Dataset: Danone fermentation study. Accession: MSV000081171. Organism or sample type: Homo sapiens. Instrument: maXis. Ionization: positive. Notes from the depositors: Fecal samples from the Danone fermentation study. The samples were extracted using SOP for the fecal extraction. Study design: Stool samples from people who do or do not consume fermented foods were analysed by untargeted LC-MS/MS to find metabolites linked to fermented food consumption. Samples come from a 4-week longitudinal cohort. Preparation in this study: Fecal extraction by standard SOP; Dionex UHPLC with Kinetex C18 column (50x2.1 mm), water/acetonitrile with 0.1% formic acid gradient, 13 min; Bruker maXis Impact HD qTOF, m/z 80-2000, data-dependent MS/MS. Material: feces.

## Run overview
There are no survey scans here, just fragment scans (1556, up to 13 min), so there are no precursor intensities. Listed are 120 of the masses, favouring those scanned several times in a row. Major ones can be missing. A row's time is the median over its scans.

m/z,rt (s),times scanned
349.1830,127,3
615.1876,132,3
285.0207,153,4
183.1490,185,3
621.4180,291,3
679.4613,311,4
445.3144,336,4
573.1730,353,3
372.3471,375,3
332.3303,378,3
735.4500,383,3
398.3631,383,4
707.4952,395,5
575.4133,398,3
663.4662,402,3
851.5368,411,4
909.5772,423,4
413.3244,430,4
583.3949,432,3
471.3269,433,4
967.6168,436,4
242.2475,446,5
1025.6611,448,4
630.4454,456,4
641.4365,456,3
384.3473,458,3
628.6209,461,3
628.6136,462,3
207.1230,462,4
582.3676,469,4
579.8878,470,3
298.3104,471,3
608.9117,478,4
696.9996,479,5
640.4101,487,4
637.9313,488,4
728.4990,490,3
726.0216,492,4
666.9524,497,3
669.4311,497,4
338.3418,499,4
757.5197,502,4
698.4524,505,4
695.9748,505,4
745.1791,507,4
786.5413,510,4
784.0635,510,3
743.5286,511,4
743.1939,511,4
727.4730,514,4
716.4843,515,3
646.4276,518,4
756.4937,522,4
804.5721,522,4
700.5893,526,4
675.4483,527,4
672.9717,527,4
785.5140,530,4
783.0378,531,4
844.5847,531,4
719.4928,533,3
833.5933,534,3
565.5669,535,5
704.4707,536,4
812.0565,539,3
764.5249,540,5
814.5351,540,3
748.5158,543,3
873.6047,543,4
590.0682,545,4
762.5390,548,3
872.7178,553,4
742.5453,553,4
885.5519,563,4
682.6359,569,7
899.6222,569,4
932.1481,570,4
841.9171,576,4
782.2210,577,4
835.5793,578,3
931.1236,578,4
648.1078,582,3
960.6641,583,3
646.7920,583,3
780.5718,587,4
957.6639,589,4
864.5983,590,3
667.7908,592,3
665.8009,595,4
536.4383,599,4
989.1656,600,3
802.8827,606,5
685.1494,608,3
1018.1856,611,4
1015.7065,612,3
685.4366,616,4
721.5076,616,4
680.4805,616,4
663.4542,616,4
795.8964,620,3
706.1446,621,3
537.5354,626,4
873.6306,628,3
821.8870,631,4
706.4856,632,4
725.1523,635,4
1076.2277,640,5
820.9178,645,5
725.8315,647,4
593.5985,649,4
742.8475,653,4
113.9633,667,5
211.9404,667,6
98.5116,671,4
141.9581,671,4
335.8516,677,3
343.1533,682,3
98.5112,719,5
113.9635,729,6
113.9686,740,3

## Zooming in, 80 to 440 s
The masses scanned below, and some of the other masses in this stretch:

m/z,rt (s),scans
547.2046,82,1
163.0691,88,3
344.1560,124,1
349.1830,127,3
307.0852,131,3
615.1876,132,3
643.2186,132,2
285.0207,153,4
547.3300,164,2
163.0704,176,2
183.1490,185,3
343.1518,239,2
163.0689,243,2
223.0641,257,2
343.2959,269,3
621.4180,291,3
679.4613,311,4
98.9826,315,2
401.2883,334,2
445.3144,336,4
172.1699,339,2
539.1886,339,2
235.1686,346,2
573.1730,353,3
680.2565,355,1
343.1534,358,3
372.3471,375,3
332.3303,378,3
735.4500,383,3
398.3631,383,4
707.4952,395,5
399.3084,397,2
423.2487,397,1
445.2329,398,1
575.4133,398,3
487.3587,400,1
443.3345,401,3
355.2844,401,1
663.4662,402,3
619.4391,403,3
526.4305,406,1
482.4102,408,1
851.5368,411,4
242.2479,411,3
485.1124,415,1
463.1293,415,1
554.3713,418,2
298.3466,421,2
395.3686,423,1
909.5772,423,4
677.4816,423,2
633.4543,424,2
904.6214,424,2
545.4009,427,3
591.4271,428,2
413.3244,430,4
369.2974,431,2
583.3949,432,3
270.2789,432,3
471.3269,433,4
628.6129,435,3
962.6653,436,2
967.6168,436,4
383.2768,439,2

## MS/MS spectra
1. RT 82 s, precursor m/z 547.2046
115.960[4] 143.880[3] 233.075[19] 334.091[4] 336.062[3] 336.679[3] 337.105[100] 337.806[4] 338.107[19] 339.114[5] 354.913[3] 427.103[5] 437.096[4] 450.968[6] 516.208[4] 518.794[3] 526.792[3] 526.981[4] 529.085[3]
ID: Ranked ion formulas (unconfirmed): C28H32N2NaO8+, score 0.14.

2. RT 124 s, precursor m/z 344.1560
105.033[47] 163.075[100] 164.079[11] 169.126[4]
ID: [M+H]+ of C20H22O5; a weak lead is Di(propylene glycol) dibenzoate, CC(COCC(C)OC(=O)c1ccccc1)OC(=O)c1ccccc1 or something close to it. What was isolated is the M+1 isotope of that ion. (p = 0.59)

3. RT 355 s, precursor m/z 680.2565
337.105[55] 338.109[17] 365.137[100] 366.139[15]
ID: Ranked ion formulas (unconfirmed): C32H42NO15+, score 0.31.

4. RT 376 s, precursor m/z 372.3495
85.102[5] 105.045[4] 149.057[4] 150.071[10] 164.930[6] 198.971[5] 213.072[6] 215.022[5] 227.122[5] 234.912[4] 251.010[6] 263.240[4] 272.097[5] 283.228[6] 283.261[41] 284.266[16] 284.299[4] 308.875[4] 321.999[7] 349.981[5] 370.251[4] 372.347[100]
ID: Best ion formula, uncertain: C22H46NO3+. This scan alone may not settle the call.

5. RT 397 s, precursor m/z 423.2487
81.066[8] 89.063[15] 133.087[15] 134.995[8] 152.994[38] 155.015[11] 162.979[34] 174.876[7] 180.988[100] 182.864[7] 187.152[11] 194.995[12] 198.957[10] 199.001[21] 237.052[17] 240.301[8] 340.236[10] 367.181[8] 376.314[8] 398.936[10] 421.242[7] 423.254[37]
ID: Best ion formula, uncertain: C20H40O7P+. This scan alone may not settle the call.

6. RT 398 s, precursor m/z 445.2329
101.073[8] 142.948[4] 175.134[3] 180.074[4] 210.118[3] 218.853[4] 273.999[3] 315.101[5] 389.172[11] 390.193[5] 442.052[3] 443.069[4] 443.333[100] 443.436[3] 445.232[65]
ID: Best ion formula, uncertain: C20H39NaO7P+. This scan alone may not settle the call.

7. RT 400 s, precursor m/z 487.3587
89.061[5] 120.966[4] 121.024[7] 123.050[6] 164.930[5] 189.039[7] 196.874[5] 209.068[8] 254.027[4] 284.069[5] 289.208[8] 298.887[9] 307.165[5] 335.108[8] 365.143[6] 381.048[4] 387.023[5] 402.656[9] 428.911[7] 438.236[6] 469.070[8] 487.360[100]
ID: Best ion formula, uncertain: C25H52NaO7+. Another ion of the same compound would help confirm this.

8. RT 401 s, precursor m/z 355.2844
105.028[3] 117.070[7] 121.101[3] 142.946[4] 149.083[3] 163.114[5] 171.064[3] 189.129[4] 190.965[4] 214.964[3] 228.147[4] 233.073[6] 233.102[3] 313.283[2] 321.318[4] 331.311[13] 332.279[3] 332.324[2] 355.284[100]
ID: Composition C21H39O4+; not identified further. This scan alone may not settle the call.

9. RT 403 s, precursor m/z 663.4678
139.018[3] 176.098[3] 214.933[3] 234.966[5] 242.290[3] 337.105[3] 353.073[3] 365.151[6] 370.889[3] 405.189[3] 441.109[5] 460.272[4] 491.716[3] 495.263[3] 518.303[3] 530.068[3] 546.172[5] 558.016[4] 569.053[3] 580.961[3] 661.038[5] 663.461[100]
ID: Best ion formula, uncertain: C33H68NaO11+. Another ion of the same compound would help confirm this.

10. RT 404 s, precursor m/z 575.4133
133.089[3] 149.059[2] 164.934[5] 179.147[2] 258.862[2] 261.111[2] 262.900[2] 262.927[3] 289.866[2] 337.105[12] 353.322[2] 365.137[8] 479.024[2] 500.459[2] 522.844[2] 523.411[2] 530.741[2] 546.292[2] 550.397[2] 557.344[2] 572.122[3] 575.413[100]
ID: Composition C29H60NaO9+; not identified further. Another ion of the same compound would help confirm this.

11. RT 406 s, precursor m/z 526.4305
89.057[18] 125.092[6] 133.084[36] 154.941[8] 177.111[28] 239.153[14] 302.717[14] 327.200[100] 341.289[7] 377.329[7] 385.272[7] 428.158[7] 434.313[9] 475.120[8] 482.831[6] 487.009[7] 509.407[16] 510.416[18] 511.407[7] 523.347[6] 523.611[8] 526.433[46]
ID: Best ion formula, uncertain: C27H60NO8+. (p = 0.59).
Fragment ions:
  239.153 C13H21NO3+•
  327.200 C14H31O8+ loss of C13H29N
  526.433 C27H60NO8+ (precursor)

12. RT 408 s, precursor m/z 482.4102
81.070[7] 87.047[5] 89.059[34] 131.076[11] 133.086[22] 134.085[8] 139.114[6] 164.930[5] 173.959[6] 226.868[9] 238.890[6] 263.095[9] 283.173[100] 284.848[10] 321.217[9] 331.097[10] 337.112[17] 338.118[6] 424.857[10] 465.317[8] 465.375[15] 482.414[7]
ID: Fragments with one fitting formula: 133.086 C6H13O3+, 89.059 C4H9O2+, 81.070 C6H9+. Commonly read as 133.086 (polyethylene glycol unit), 89.059 (polyethylene glycol unit), though other structures fit.

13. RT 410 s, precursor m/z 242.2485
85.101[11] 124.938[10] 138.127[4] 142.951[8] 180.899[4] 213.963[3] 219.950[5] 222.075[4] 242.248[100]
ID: Best ion formula, uncertain: C15H32NO+. This scan alone may not settle the call.

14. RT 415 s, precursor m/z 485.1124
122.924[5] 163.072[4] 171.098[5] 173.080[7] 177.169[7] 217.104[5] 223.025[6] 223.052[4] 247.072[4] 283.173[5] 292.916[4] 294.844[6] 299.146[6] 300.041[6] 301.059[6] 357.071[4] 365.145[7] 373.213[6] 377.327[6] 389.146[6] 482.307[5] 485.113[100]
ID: Composition C23H21F3N2NaO3S+; not identified further. Another ion of the same compound would help confirm this.

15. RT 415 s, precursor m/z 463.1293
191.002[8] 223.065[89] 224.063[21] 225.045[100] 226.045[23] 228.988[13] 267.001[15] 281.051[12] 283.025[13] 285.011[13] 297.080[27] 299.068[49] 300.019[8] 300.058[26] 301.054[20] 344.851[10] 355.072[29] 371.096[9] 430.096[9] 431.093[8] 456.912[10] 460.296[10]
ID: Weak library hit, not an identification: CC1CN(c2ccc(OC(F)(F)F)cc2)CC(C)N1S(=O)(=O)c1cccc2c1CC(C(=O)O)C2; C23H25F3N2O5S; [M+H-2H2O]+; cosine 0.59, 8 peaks.

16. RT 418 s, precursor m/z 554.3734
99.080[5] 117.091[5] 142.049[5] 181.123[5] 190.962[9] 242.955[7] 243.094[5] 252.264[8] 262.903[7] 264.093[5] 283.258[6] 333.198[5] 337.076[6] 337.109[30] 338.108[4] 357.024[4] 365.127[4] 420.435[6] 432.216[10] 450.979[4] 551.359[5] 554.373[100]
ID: Fragments with one fitting formula: 142.049 C6H8NO3+, 117.091 C6H13O2+.

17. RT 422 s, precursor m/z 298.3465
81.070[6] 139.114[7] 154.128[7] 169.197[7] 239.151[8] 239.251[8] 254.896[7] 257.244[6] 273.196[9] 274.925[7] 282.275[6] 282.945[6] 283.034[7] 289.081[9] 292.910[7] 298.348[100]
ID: Best ion formula, uncertain: C20H44N+. This scan alone may not settle the call.

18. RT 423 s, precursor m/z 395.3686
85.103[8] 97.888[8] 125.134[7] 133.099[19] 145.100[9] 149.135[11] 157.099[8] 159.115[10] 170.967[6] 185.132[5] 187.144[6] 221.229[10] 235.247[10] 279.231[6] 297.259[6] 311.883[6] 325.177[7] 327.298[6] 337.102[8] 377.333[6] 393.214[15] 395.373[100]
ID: Fragments with one fitting formula: 145.100 C11H13+.

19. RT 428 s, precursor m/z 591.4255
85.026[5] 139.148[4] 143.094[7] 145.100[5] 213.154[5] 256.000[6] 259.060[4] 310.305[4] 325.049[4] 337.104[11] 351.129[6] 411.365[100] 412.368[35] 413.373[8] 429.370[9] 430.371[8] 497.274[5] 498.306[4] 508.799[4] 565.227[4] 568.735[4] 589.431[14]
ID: Ion C35H59O7+, likely [M+H]+ of C35H58O7; structure open.

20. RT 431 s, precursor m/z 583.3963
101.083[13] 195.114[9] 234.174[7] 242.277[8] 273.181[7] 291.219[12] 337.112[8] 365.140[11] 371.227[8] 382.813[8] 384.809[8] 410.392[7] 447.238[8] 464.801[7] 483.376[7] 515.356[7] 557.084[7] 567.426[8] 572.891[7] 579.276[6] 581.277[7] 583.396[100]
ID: Best ion formula, uncertain: C34H56NaO6+. Another ion of the same compound would help confirm this.

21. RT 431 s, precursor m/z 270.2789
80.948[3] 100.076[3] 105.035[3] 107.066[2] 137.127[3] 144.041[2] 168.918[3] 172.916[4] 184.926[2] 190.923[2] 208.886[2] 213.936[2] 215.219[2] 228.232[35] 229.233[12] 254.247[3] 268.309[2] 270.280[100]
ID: Best ion formula, uncertain: C17H36NO+. (p = 0.87).
Possible structures for C17H35NO [M+H]+ (probability):
  N-(propan-2-yl)tetradecanamide, CCCCCCCCCCCCCC(=O)NC(C)C 13%
  12-methyl-N-propan-2-yltridecanamide, CC(C)CCCCCCCCCCC(=O)NC(C)C 4%
  not listed 83%
Fragment ions:
  100.076 C5H10NO+ loss of C12H26
  228.232 C14H30NO+ loss of C3H6
  254.247 C16H32NO+ loss of CH4
  270.280 C17H36NO+ (precursor)

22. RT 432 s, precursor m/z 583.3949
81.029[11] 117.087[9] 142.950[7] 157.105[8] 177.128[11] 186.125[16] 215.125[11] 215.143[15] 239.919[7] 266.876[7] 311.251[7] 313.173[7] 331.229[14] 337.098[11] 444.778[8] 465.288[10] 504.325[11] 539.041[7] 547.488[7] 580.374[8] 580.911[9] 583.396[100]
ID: Best ion formula, uncertain: C34H56NaO6+. Another ion of the same compound would help confirm this.

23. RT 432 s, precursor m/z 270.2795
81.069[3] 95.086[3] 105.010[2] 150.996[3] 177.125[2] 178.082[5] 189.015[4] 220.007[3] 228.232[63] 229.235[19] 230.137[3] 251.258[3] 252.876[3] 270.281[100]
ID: Ranked ion formulas (unconfirmed): C17H36NO+, score 0.23. Losses from the precursor: C3H6 to 228.232.

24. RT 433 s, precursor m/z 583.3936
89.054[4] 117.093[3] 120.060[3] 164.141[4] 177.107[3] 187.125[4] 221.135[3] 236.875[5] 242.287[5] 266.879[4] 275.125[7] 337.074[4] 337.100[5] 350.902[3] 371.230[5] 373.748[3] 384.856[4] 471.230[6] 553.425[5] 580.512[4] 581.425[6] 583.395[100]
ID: Best ion formula, uncertain: C34H56NaO6+. Another ion of the same compound would help confirm this.

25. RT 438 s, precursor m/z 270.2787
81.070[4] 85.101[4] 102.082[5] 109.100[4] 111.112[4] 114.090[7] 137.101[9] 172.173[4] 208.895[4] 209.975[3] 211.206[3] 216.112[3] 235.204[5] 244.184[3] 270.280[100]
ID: Composition C17H36NO+; not identified further. This scan alone may not settle the call.

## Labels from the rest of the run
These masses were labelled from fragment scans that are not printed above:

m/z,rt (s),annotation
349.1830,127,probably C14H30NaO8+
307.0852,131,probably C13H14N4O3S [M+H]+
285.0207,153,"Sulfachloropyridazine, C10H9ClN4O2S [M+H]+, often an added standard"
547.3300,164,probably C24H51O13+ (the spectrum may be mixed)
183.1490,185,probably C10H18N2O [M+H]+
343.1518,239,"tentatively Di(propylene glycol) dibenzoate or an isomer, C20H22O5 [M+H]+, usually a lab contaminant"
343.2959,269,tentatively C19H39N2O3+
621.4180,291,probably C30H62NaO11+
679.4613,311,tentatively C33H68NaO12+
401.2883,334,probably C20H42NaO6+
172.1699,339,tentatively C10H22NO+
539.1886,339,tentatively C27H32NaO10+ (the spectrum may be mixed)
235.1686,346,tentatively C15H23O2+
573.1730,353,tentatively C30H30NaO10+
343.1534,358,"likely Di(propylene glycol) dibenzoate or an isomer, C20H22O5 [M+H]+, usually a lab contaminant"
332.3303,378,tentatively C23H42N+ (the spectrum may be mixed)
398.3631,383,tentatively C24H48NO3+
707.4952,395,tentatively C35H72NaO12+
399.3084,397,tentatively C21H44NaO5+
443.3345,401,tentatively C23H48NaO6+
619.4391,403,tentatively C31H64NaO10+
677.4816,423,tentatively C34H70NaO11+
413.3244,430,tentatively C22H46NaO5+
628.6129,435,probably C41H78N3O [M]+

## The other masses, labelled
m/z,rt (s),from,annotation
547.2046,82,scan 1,unlabelled
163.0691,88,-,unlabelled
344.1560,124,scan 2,perhaps an isotope peak of C20H23O5+
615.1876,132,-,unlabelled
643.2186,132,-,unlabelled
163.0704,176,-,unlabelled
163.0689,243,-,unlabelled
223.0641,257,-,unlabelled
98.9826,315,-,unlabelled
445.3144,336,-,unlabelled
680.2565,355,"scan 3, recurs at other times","unlabelled (perhaps background, or a peak's tail)"
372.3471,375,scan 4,tentatively C22H46NO3+
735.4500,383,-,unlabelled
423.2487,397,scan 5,tentatively C20H40O7P+
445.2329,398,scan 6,tentatively C20H39NaO7P+
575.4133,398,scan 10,probably C29H60NaO9+
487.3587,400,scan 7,tentatively C25H52NaO7+
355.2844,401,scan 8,probably C21H39O4+
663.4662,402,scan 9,tentatively C33H68NaO11+
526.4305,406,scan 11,tentatively C27H60NO8+
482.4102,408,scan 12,unlabelled
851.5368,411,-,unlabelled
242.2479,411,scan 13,tentatively C15H32NO+
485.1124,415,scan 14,probably C23H21F3N2NaO3S+
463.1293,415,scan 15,unlabelled
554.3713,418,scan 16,unlabelled
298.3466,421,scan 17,tentatively C20H44N+
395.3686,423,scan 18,unlabelled
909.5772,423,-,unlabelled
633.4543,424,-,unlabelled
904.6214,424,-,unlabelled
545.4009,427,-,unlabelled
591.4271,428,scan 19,probably C35H58O7 [M+H]+
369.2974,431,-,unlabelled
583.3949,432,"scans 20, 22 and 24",tentatively C34H56NaO6+
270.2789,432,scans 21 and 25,tentatively C17H36NO+
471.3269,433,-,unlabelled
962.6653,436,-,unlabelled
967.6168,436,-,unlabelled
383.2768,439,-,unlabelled